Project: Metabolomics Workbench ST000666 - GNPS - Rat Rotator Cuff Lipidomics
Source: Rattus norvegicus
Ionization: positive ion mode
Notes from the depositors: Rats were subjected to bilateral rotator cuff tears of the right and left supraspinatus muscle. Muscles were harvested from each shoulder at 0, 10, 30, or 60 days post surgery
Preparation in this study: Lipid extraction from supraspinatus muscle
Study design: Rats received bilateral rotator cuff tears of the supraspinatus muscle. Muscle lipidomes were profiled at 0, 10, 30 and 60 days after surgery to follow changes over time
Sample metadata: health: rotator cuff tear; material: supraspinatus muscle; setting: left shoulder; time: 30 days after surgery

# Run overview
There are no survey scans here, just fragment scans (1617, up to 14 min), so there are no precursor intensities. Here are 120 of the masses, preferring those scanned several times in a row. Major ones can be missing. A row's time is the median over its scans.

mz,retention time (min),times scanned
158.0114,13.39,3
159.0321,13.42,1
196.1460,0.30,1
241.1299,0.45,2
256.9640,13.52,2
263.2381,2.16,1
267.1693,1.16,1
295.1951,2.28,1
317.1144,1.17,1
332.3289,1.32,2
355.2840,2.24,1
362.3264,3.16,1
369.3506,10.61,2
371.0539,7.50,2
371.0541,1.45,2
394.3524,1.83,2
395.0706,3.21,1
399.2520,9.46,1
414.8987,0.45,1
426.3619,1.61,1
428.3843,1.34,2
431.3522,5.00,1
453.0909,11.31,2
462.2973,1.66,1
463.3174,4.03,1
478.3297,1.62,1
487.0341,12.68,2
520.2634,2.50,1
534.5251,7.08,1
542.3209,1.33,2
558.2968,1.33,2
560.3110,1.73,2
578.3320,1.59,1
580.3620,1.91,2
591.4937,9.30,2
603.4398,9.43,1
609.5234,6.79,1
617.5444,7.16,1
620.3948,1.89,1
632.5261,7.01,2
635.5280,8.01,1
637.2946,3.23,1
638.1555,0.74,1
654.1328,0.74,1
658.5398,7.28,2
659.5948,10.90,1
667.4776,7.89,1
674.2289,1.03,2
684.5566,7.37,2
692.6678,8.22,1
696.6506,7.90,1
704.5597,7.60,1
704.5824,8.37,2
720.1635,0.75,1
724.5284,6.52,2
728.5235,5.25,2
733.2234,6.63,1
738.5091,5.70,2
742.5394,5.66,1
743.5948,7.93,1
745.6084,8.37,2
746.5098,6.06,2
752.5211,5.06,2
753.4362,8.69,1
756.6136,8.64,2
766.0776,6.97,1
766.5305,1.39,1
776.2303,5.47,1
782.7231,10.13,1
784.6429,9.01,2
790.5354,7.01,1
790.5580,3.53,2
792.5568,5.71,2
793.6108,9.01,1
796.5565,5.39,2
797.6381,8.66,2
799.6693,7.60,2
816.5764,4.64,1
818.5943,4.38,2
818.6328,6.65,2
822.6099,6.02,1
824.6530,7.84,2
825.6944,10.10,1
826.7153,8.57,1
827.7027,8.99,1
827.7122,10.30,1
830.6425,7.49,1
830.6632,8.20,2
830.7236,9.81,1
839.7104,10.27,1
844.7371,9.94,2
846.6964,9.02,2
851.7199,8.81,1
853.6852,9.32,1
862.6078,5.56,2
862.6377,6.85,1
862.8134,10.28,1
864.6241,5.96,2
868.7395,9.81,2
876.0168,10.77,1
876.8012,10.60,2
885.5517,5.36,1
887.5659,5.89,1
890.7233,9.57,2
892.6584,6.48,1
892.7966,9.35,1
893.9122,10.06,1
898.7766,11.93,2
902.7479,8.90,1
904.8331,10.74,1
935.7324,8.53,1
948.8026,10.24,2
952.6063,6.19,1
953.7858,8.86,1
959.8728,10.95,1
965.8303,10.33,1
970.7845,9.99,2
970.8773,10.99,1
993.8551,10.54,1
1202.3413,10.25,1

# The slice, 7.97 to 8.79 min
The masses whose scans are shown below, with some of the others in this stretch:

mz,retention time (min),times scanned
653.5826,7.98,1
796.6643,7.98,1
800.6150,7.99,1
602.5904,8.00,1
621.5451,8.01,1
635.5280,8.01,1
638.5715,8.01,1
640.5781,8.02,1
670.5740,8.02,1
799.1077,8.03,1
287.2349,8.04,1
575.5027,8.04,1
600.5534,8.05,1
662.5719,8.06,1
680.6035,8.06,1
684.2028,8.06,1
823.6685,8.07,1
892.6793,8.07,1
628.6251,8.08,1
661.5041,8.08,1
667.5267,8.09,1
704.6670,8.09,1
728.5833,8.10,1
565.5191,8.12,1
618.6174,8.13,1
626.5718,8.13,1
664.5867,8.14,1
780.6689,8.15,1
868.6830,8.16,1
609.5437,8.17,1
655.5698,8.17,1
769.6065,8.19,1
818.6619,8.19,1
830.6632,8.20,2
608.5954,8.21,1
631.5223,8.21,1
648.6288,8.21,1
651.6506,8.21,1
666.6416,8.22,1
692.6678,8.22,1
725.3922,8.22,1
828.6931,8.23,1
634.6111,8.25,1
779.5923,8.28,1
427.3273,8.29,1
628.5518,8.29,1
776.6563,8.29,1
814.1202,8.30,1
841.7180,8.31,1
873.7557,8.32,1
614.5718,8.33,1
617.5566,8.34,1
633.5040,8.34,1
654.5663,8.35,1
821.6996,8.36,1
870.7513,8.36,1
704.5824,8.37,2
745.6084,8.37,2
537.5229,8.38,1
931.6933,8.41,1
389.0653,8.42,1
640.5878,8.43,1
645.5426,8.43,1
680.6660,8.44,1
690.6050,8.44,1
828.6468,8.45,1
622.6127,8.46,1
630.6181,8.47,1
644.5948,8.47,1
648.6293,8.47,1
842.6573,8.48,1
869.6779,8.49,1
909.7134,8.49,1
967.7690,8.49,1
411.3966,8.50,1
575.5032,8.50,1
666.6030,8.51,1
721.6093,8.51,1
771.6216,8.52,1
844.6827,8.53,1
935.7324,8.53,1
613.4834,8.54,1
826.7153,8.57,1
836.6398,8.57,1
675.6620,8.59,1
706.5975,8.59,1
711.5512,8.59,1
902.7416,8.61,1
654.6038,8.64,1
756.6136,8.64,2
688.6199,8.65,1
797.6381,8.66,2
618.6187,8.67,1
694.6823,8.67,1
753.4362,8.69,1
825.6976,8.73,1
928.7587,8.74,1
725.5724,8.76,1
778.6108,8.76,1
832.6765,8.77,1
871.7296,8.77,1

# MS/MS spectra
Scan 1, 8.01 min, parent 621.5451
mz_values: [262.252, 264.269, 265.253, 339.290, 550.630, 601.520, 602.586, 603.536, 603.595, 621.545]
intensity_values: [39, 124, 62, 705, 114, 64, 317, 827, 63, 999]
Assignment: Ion formula C39H73O5+; adduct and structure open. This ion alone may not settle the call. Estimated probability 0.98.
Peak assignments: 621.545 C39H73O5+ (precursor) | 603.536 C39H71O4+ | 339.290 C21H39O3+ | 265.253 C18H33O+

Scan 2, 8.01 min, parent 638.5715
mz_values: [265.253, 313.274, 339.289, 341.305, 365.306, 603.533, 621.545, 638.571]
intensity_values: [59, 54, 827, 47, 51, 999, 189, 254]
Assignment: Lipid: DG 18:1_18:1 (C39H72O5, [M+NH4]+).
Peak assignments: 638.571 C39H76NO5+ (precursor) | 621.545 C39H73O5+ | 603.533 C39H71O4+ | 365.306 C23H41O3+ | 341.305 C21H41O3+ | 339.289 C21H39O3+ | 313.274 C19H37O3+ | 265.253 C18H33O+

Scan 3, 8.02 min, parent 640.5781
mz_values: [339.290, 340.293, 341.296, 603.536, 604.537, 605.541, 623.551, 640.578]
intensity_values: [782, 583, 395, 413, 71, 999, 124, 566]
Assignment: Ion formula C39H76NO5+; adduct and structure open. Estimated probability 0.98. Class: Glycerolipids. The selected precursor is its M+2 isotope peak.

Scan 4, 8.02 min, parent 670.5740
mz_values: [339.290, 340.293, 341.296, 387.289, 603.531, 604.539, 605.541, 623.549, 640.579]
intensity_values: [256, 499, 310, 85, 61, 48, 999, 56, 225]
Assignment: Best ion formula, uncertain: C43H76NO4+. This scan alone may not settle the call. Estimated probability 0.73.
Peak assignments: 605.541 C38H71NO4+• | 387.289 C25H39O3+ | 339.290 C21H39O3+

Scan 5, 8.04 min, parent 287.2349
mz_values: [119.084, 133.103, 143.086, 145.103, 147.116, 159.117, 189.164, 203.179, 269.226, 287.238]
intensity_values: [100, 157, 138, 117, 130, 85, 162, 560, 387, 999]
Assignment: Ion formula C20H31O+; adduct and structure open. Estimated probability 1.00.
Peak assignments: 287.238 C20H31O+ (precursor) | 269.226 C20H29+ | 203.179 C15H23+ | 189.164 C14H21+ | 159.117 C12H15+ | 147.116 C11H15+ | 143.086 C11H11+

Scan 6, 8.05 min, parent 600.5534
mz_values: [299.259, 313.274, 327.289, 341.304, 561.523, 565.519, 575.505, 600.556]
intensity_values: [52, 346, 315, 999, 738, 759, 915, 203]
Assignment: Fragments are those of a diacylglycerol. Mass fits DG 33:0, C36H70O5, as [M+NH4]+.
Peak assignments: 600.556 C36H74NO5+ (precursor) | 565.519 C36H69O4+ | 341.304 C21H41O3+ | 327.289 C20H39O3+ | 313.274 C19H37O3+ | 299.259 C18H35O3+

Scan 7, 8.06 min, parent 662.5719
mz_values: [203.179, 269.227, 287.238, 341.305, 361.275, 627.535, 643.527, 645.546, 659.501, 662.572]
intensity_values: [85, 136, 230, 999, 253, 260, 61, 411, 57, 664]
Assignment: The fragments point to diacylglycerol: DG 18:0_20:4, C41H72O5, [M+NH4]+.
Peak assignments: 662.572 C41H76NO5+ (precursor) | 645.546 C41H73O5+ | 627.535 C41H71O4+ | 361.275 C23H37O3+ | 341.305 C21H41O3+ | 287.238 C20H31O+ | 269.227 C20H29+ | 203.179 C15H23+

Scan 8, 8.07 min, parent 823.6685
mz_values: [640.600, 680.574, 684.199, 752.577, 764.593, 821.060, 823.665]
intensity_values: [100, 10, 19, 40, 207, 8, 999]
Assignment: Lipid SM 41:1;O2 (C46H93N2O6P, [M+Na]+); chains and positions are not fixed. Estimated probability 0.91.
Peak assignments: 823.665 C46H93N2NaO6P+ (precursor) | 764.593 C43H84NNaO6P+

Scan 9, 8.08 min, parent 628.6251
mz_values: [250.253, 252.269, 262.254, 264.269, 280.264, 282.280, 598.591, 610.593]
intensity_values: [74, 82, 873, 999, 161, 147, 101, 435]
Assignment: Tentative formulas, best first: C39H82NO4+, score 0.76. The first would be C39H78O4 as [M+NH4]+. Under C39H82NO4+: assigned product ions: 282.280 C18H36NO+, 280.264 C18H34NO+, 264.269 C18H34N+, 262.254 C18H32N+, 252.269 C17H34N+, 250.253 C17H32N+.

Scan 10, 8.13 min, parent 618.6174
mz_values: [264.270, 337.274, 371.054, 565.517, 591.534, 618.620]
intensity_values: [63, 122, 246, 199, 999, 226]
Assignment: Best ion formula, uncertain: C41H80NO2+. Much of the strong signal is not assigned to this ion.

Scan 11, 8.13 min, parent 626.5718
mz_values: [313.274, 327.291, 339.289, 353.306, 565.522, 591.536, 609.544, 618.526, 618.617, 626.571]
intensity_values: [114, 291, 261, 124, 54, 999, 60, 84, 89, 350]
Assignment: DG 35:1, C38H72O5, [M+NH4]+; diacylglycerol by its class-specific fragments.
Peak assignments: 626.571 C38H76NO5+ (precursor) | 609.544 C38H73O5+ | 591.536 C38H71O4+ | 565.522 C36H69O4+ | 353.306 C22H41O3+ | 339.289 C21H39O3+ | 327.291 C20H39O3+ | 313.274 C19H37O3+

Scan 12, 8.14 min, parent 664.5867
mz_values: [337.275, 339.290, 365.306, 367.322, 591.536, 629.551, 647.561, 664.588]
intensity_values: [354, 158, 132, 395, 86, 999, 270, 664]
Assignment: Lipid: DG 38:3 (C41H74O5, [M+NH4]+). Only the total of carbons and double bonds is known.
Peak assignments: 664.588 C41H78NO5+ (precursor) | 647.561 C41H75O5+ | 629.551 C41H73O4+ | 591.536 C38H71O4+ | 367.322 C23H43O3+ | 365.306 C23H41O3+ | 339.290 C21H39O3+ | 337.275 C21H37O3+

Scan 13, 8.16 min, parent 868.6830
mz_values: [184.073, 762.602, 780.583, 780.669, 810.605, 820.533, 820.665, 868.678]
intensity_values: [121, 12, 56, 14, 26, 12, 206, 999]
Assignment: PC 42:3, C50H94NO8P, [M+H]+; phosphatidylcholine by its class-specific fragments.
Peak assignments: 868.678 C50H95NO8P+ (precursor) | 810.605 C46H85NO8P+ | 762.602 C42H85NO8P+ | 184.073 C5H15NO4P+

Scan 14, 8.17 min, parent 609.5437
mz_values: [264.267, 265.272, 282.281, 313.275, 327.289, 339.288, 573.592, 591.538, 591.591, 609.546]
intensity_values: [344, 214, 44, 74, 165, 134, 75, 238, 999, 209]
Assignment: Comes out with scan 11, and the two masses fit one molecule, C38H72O5, as [M+NH4]+ there and [M+H]+ here. That would make the ion C38H73O5+.

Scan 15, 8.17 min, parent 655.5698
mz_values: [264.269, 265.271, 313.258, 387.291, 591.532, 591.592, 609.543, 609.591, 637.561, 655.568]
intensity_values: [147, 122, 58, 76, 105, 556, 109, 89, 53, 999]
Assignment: Best ion formula, uncertain: C43H75O4+. This scan alone may not settle the call.

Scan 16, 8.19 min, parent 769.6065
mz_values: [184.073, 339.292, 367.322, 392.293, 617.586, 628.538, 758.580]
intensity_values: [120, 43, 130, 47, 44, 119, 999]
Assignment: Best ion formula, uncertain: C47H81N2O6+. This ion alone may not settle the call. Much of the strong signal is not assigned to this ion.

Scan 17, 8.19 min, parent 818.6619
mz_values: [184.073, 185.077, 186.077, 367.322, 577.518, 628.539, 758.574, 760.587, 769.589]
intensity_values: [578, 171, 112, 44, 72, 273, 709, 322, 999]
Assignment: [M+H]+ of PC 38:0, C46H92NO8P (rule-based lipid annotation).
Peak assignments: 760.587 C42H83NO8P+ | 577.518 C37H69O4+ | 367.322 C23H43O3+ | 184.073 C5H15NO4P+

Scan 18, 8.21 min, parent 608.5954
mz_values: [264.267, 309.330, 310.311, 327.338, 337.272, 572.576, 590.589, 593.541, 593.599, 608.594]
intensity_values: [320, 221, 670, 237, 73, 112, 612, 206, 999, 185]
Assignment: [M+H]+ of Cer 18:1;O2/21:0, C39H77NO3 (rule-based lipid annotation).
Peak assignments: 608.594 C39H78NO3+ (precursor) | 590.589 C39H76NO2+ | 572.576 C39H74NO+ | 310.311 C20H40NO+

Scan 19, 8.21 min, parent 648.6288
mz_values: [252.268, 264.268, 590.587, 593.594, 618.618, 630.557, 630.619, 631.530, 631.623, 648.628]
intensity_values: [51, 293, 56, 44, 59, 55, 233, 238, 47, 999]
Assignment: ceramide; Cer 18:1;O2/24:1; C42H81NO3; [M+H]+.
Peak assignments: 648.628 C42H82NO3+ (precursor) | 630.619 C42H80NO2+ | 618.618 C41H80NO2+ | 590.587 C39H76NO2+ | 264.268 C18H34N+ | 252.268 C17H34N+

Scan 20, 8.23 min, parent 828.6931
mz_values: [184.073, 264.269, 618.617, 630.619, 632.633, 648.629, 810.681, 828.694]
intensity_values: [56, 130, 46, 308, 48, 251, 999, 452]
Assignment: C48H94NO9+; most likely C48H93NO9 as [M+H]+. No structure assigned. Estimated probability 1.00. Class: Sphingolipids.
Peak assignments: 828.694 C48H94NO9+ (precursor) | 810.681 C48H92NO8+ | 648.629 C42H82NO3+ | 632.633 C42H82NO2+ | 630.619 C42H80NO2+ | 618.617 C41H80NO2+ | 264.269 C18H34N+

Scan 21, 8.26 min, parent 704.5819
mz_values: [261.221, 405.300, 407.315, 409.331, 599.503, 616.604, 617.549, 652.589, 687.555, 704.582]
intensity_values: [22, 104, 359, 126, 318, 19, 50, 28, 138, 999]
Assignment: Ion formula C43H78NO6+; adduct and structure open. Estimated probability 0.99.
Peak assignments: 704.582 C43H78NO6+ (precursor) | 687.555 C43H75O6+ | 617.549 C40H73O4+ | 616.604 C41H78NO2+ | 599.503 C39H67O4+ | 409.331 C25H45O4+ | 407.315 C25H43O4+ | 405.300 C25H41O4+ | 261.221 C18H29O+

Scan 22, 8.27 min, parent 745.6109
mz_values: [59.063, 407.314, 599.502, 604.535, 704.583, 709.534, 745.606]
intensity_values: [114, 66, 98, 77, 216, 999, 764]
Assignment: Best ion formula, uncertain: C45H81N2O6+. This ion alone may not settle the call. Much of the strong signal is not assigned to this ion.

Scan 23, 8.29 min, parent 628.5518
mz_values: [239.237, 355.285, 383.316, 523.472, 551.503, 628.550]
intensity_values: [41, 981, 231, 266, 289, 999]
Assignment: Ion formula C37H74NO6+; adduct and structure open. Estimated probability 1.00. Class: Glycerolipids.
Peak assignments: 628.550 C37H74NO6+ (precursor) | 551.503 C35H67O4+ | 523.472 C33H63O4+ | 383.316 C23H43O4+ | 355.285 C21H39O4+ | 239.237 C16H31O+

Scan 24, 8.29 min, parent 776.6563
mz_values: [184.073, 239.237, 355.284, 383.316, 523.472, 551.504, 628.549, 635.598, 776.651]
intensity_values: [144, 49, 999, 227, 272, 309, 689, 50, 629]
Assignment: Tentatively the lipid PC O-36:0 (C44H90NO7P, [M+H]+). This scan alone may not settle the call. Estimated probability 0.64.
Peak assignments: 776.651 C44H91NO7P+ (precursor) | 635.598 C41H79O4+ | 551.504 C35H67O4+ | 523.472 C33H63O4+ | 383.316 C23H43O4+ | 355.284 C21H39O4+ | 239.237 C16H31O+ | 184.073 C5H15NO4P+

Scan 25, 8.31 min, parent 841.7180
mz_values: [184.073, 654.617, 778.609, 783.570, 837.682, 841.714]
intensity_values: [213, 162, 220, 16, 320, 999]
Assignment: SM 44:2;O2, C49H97N2O6P, [M+H]+; sphingomyelin by its class-specific fragments.
Peak assignments: 841.714 C49H98N2O6P+ (precursor) | 184.073 C5H15NO4P+

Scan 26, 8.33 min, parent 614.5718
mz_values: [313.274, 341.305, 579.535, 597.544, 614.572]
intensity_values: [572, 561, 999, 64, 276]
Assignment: The fragments point to diacylglycerol: DG 16:0_18:0, C37H72O5, [M+NH4]+. The spectrum gives chain length, not branching or attachment site.
Peak assignments: 614.572 C37H76NO5+ (precursor) | 597.544 C37H73O5+ | 579.535 C37H71O4+ | 341.305 C21H41O3+ | 313.274 C19H37O3+

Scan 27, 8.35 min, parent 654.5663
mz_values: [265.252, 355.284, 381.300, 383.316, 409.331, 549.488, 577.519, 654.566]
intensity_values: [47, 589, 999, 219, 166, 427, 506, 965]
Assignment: C39H76NO6+; most likely C39H72O6 as [M+NH4]+. No structure assigned. Estimated probability 0.98. Class: Glycerolipids.
Peak assignments: 654.566 C39H76NO6+ (precursor) | 577.519 C37H69O4+ | 549.488 C35H65O4+ | 409.331 C25H45O4+ | 383.316 C23H43O4+ | 381.300 C23H41O4+ | 355.284 C21H39O4+ | 265.252 C18H33O+

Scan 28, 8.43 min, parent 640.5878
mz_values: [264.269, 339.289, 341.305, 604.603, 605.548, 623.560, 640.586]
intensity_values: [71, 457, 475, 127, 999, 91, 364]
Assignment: Level 3: DG 18:0_18:1 | C39H74O5 | [M+NH4]+.
Peak assignments: 640.586 C39H78NO5+ (precursor) | 623.560 C39H75O5+ | 605.548 C39H73O4+ | 341.305 C21H41O3+ | 339.289 C21H39O3+ | 264.269 C18H34N+

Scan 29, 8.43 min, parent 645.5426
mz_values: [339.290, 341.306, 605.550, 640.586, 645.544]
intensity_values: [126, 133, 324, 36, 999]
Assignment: Appears at about the same time as scan 28, and together they fit one molecule, C39H74O5, as [M+NH4]+ there and [M+Na]+ here. So this ion is probably C39H74NaO5+.
Peak assignments: 645.544 C39H74NaO5+ (precursor) | 341.306 C21H41O3+ | 339.290 C21H39O3+

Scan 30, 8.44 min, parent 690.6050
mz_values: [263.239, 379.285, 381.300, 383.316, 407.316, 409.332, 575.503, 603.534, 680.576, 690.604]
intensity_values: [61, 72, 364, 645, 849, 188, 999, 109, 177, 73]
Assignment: Best ion formula, uncertain: C43H80NO5+.
Peak assignments: 690.604 C43H80NO5+ (precursor) | 603.534 C39H71O4+ | 575.503 C37H67O4+ | 409.332 C25H45O4+ | 407.316 C25H43O4+ | 383.316 C23H43O4+ | 381.300 C23H41O4+ | 379.285 C23H39O4+

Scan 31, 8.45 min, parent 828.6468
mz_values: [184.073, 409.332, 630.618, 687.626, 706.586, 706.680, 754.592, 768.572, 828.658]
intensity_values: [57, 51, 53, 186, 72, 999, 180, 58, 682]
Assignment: Best ion formula, uncertain: C47H91NO8P+. Estimated probability 0.61.
Peak assignments: 828.658 C47H91NO8P+ (precursor) | 687.626 C45H83O4+ | 630.618 C42H80NO2+ | 409.332 C25H45O4+ | 184.073 C5H15NO4P+

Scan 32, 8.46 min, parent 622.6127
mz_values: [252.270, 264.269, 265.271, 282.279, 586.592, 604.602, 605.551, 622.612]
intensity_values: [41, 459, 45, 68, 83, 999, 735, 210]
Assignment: The fragments point to ceramide: Cer 18:1;O2/22:0, C40H79NO3, [M+H]+. Double-bond positions are not determined.
Peak assignments: 622.612 C40H80NO3+ (precursor) | 604.602 C40H78NO2+ | 586.592 C40H76NO+ | 282.279 C18H36NO+ | 264.269 C18H34N+ | 252.270 C17H34N+

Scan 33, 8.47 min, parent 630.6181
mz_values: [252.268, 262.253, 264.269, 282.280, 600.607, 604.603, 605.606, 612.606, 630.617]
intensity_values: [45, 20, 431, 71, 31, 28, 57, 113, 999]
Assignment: Ion formula C42H80NO2+; adduct and structure open. Estimated probability 1.00.
Peak assignments: 630.617 C42H80NO2+ (precursor) | 612.606 C42H78NO+ | 604.603 C40H78NO2+ | 600.607 C41H78NO+ | 282.280 C18H36NO+ | 264.269 C18H34N+ | 262.253 C18H32N+ | 252.268 C17H34N+

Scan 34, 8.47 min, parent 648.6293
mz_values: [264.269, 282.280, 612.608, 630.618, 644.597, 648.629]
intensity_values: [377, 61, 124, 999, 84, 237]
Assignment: Cer 18:1;O2/24:1, C42H81NO3, [M+H]+; ceramide by its class-specific fragments.
Peak assignments: 648.629 C42H82NO3+ (precursor) | 630.618 C42H80NO2+ | 612.608 C42H78NO+ | 282.280 C18H36NO+ | 264.269 C18H34N+

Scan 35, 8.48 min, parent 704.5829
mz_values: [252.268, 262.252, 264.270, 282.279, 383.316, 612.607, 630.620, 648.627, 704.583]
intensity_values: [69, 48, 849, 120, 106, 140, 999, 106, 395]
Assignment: Best ion formula, uncertain: C43H78NO6+. This scan alone may not settle the call. Estimated probability 0.64.
Peak assignments: 704.583 C43H78NO6+ (precursor) | 383.316 C23H43O4+ | 282.279 C18H36NO+ | 264.270 C18H34N+ | 262.252 C18H32N+ | 252.268 C17H34N+

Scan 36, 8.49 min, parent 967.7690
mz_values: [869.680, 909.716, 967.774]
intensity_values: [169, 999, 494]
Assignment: Best ion formula, uncertain: C59H103N2O8+. This ion alone may not settle the call. Estimated probability 0.62.
Peak assignments: 967.774 C59H103N2O8+ (precursor) | 909.716 C57H97O8+ | 869.680 C56H89N2O5+

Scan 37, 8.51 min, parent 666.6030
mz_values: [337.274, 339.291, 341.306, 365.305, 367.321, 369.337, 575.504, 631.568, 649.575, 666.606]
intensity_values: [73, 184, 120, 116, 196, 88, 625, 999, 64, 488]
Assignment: C41H80NO5+; most likely C41H76O5 as [M+NH4]+. No structure assigned. Estimated probability 0.94. Class: Glycerolipids.
Peak assignments: 666.606 C41H80NO5+ (precursor) | 649.575 C41H77O5+ | 631.568 C41H75O4+ | 369.337 C23H45O3+ | 367.321 C23H43O3+ | 365.305 C23H41O3+ | 341.306 C21H41O3+ | 339.291 C21H39O3+ | 337.274 C21H37O3+

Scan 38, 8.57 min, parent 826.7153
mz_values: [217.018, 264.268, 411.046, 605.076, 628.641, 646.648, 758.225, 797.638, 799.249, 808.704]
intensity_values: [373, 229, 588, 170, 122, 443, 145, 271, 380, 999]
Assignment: C49H96NO8+; most likely C49H95NO8 as [M+H]+. No structure assigned.

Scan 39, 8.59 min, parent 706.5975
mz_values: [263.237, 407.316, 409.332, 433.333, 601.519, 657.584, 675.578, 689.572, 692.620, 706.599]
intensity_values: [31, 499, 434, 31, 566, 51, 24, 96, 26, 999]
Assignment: C43H80NO6+; most likely C43H76O6 as [M+NH4]+. No structure assigned. Estimated probability 0.99.
Peak assignments: 706.599 C43H80NO6+ (precursor) | 689.572 C43H77O6+ | 601.519 C39H69O4+ | 433.333 C27H45O4+ | 409.332 C25H45O4+ | 407.316 C25H43O4+ | 263.237 C18H31O+

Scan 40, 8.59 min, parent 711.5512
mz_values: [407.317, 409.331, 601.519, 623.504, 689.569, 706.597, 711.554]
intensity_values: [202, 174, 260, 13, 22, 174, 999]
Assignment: Elutes with scan 39, and the two masses fit one molecule, C43H76O6, as [M+NH4]+ there and [M+Na]+ here. So this ion is probably C43H76NaO6+.
Peak assignments: 711.554 C43H76NaO6+ (precursor) | 407.317 C25H43O4+

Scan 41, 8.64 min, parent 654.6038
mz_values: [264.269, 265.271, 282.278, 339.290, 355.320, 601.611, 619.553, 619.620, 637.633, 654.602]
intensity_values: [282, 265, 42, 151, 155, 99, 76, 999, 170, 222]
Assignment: Best ion formula, uncertain: C40H80NO5+. Much of the strong signal is not assigned to this ion.

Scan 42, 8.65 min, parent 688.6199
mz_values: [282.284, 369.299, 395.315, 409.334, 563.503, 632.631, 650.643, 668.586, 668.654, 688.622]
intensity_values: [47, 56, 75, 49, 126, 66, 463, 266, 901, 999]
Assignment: Best ion formula, uncertain: C42H83NNaO4+. This ion alone may not settle the call. Much of the strong signal is not assigned to this ion.

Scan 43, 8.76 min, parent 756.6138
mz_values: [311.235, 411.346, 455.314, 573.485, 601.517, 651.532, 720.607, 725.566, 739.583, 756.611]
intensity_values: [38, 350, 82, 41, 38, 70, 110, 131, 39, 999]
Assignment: Lipid: TG 44:6 (C47H78O6, [M+NH4]+). Only the total of carbons and double bonds is known.
Peak assignments: 756.611 C47H82NO6+ (precursor) | 739.583 C47H79O6+ | 651.532 C43H71O4+ | 601.517 C39H69O4+ | 573.485 C37H65O4+ | 455.314 C29H43O4+ | 411.346 C25H47O4+

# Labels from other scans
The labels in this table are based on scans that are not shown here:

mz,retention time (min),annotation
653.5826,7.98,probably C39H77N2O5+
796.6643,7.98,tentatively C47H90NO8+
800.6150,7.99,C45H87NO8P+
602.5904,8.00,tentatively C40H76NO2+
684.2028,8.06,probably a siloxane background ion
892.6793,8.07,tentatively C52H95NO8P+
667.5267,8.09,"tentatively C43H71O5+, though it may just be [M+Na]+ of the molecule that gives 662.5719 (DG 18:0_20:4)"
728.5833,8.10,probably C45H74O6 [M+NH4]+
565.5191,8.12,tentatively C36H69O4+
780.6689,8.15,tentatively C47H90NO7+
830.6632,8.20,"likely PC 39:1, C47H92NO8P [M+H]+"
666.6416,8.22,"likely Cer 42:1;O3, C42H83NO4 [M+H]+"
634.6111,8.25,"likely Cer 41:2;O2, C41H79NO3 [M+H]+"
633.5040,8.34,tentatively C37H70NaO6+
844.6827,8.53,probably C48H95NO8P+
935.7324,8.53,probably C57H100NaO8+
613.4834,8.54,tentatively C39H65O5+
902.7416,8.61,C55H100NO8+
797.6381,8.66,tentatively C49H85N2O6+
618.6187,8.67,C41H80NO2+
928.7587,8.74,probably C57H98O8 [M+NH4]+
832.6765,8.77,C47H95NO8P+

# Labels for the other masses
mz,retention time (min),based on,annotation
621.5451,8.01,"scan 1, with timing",probably [M+H]+ of the molecule that gives 638.5715 (DG 18:1_18:1)
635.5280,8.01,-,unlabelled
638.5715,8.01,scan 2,"DG 18:1_18:1, C39H72O5 [M+NH4]+"
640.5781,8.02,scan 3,perhaps an isotope peak of C39H76NO5+
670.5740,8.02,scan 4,tentatively C43H76NO4+
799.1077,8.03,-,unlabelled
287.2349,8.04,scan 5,C20H31O+
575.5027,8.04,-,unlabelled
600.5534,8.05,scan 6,"DG 33:0, C36H70O5 [M+NH4]+"
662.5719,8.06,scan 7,"DG 18:0_20:4, C41H72O5 [M+NH4]+"
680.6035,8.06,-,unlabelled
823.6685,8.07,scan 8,"SM 41:1;O2, C46H93N2O6P [M+Na]+"
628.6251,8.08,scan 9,unlabelled
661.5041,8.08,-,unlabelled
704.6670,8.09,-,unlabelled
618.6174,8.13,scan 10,tentatively C41H80NO2+ (the spectrum may be mixed)
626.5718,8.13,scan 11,"DG 35:1, C38H72O5 [M+NH4]+"
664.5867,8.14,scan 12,"DG 38:3, C41H74O5 [M+NH4]+"
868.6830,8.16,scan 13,"PC 42:3, C50H94NO8P [M+H]+"
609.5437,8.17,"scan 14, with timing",probably [M+H]+ of the molecule that gives 626.5718 (DG 35:1)
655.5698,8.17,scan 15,tentatively C43H75O4+
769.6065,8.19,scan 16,tentatively C47H81N2O6+ (the spectrum may be mixed)
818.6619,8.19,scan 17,"PC 38:0, C46H92NO8P [M+H]+"
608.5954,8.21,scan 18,"Cer 18:1;O2/21:0, C39H77NO3 [M+H]+"
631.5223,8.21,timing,probably [M+Na]+ of the molecule that gives 626.5718 (DG 35:1)
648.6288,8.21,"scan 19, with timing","Cer 18:1;O2/24:1, C42H81NO3 [M+H]+, though it may just be [M+H-H2O]+ of the molecule that gives 666.6416 (likely Cer 42:1;O3)"
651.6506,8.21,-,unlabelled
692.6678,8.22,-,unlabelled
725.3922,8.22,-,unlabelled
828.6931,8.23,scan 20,probably C48H93NO9 [M+H]+
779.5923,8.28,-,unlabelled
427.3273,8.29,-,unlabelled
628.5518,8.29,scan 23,C37H74NO6+
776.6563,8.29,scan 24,"tentatively PC O-36:0, C44H90NO7P [M+H]+"
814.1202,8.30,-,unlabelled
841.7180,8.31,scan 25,"SM 44:2;O2, C49H97N2O6P [M+H]+"
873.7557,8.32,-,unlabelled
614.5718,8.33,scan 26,"DG 16:0_18:0, C37H72O5 [M+NH4]+"
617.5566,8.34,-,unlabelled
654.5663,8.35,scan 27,probably C39H72O6 [M+NH4]+
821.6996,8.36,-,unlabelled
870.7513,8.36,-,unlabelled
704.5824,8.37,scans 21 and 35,C43H78NO6+
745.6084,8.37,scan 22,tentatively C45H81N2O6+ (the spectrum may be mixed)
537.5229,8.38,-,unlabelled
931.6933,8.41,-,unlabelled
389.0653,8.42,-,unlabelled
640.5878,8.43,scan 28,"DG 18:0_18:1, C39H74O5 [M+NH4]+"
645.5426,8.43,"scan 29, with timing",probably [M+Na]+ of the molecule that gives 640.5878 (DG 18:0_18:1)
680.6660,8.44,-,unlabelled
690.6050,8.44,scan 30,tentatively C43H80NO5+
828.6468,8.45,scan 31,tentatively C47H91NO8P+
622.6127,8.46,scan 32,"Cer 18:1;O2/22:0, C40H79NO3 [M+H]+"
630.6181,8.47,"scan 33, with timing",probably [M+H-H2O]+ of the molecule that gives 648.6293 (Cer 18:1;O2/24:1)
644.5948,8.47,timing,probably [M+Na]+ of the molecule that gives 622.6127 (Cer 18:1;O2/22:0)
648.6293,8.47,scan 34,"Cer 18:1;O2/24:1, C42H81NO3 [M+H]+"
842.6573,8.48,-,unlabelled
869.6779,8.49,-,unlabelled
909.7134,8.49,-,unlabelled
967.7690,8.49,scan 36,tentatively C59H103N2O8+
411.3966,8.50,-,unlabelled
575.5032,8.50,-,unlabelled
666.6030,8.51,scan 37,probably C41H76O5 [M+NH4]+
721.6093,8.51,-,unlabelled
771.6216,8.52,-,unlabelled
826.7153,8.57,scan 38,probably C49H95NO8 [M+H]+
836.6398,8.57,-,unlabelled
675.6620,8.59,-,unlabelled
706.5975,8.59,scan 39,probably C43H76O6 [M+NH4]+
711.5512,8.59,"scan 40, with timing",probably [M+Na]+ of the molecule that gives 706.5975 (C43H76O6)
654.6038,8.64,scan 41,tentatively C40H80NO5+ (the spectrum may be mixed)
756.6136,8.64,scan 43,"TG 44:6, C47H78O6 [M+NH4]+"
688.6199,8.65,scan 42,tentatively C42H83NNaO4+ (the spectrum may be mixed)
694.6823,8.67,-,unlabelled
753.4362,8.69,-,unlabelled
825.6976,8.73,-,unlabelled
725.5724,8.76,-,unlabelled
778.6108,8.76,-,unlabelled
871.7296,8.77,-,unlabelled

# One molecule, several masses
- At 8.01 min, 2 masses probably come from one molecule, DG 18:1_18:1 (C39H72O5): 638.5715 [M+NH4]+ and 621.5451 [M+H]+.
- At 8.13 min, 3 masses probably come from one molecule, DG 35:1 (C38H72O5): 626.5718 [M+NH4]+, 609.5437 [M+H]+ and 631.5223 [M+Na]+.
- At 8.43 min, 2 masses probably come from one molecule, DG 18:0_18:1 (C39H74O5): 640.5878 [M+NH4]+ and 645.5426 [M+Na]+.
- At 8.46 min, 2 masses probably come from one molecule, Cer 18:1;O2/22:0 (C40H79NO3): 622.6127 [M+H]+ and 644.5948 [M+Na]+.
- At 8.47 min, 2 masses probably come from one molecule, Cer 18:1;O2/24:1 (C42H81NO3): 648.6293 [M+H]+ and 630.6181 [M+H-H2O]+.
- At 8.59 min, 2 masses probably come from one molecule, C43H76O6: 706.5975 [M+NH4]+ and 711.5512 [M+Na]+.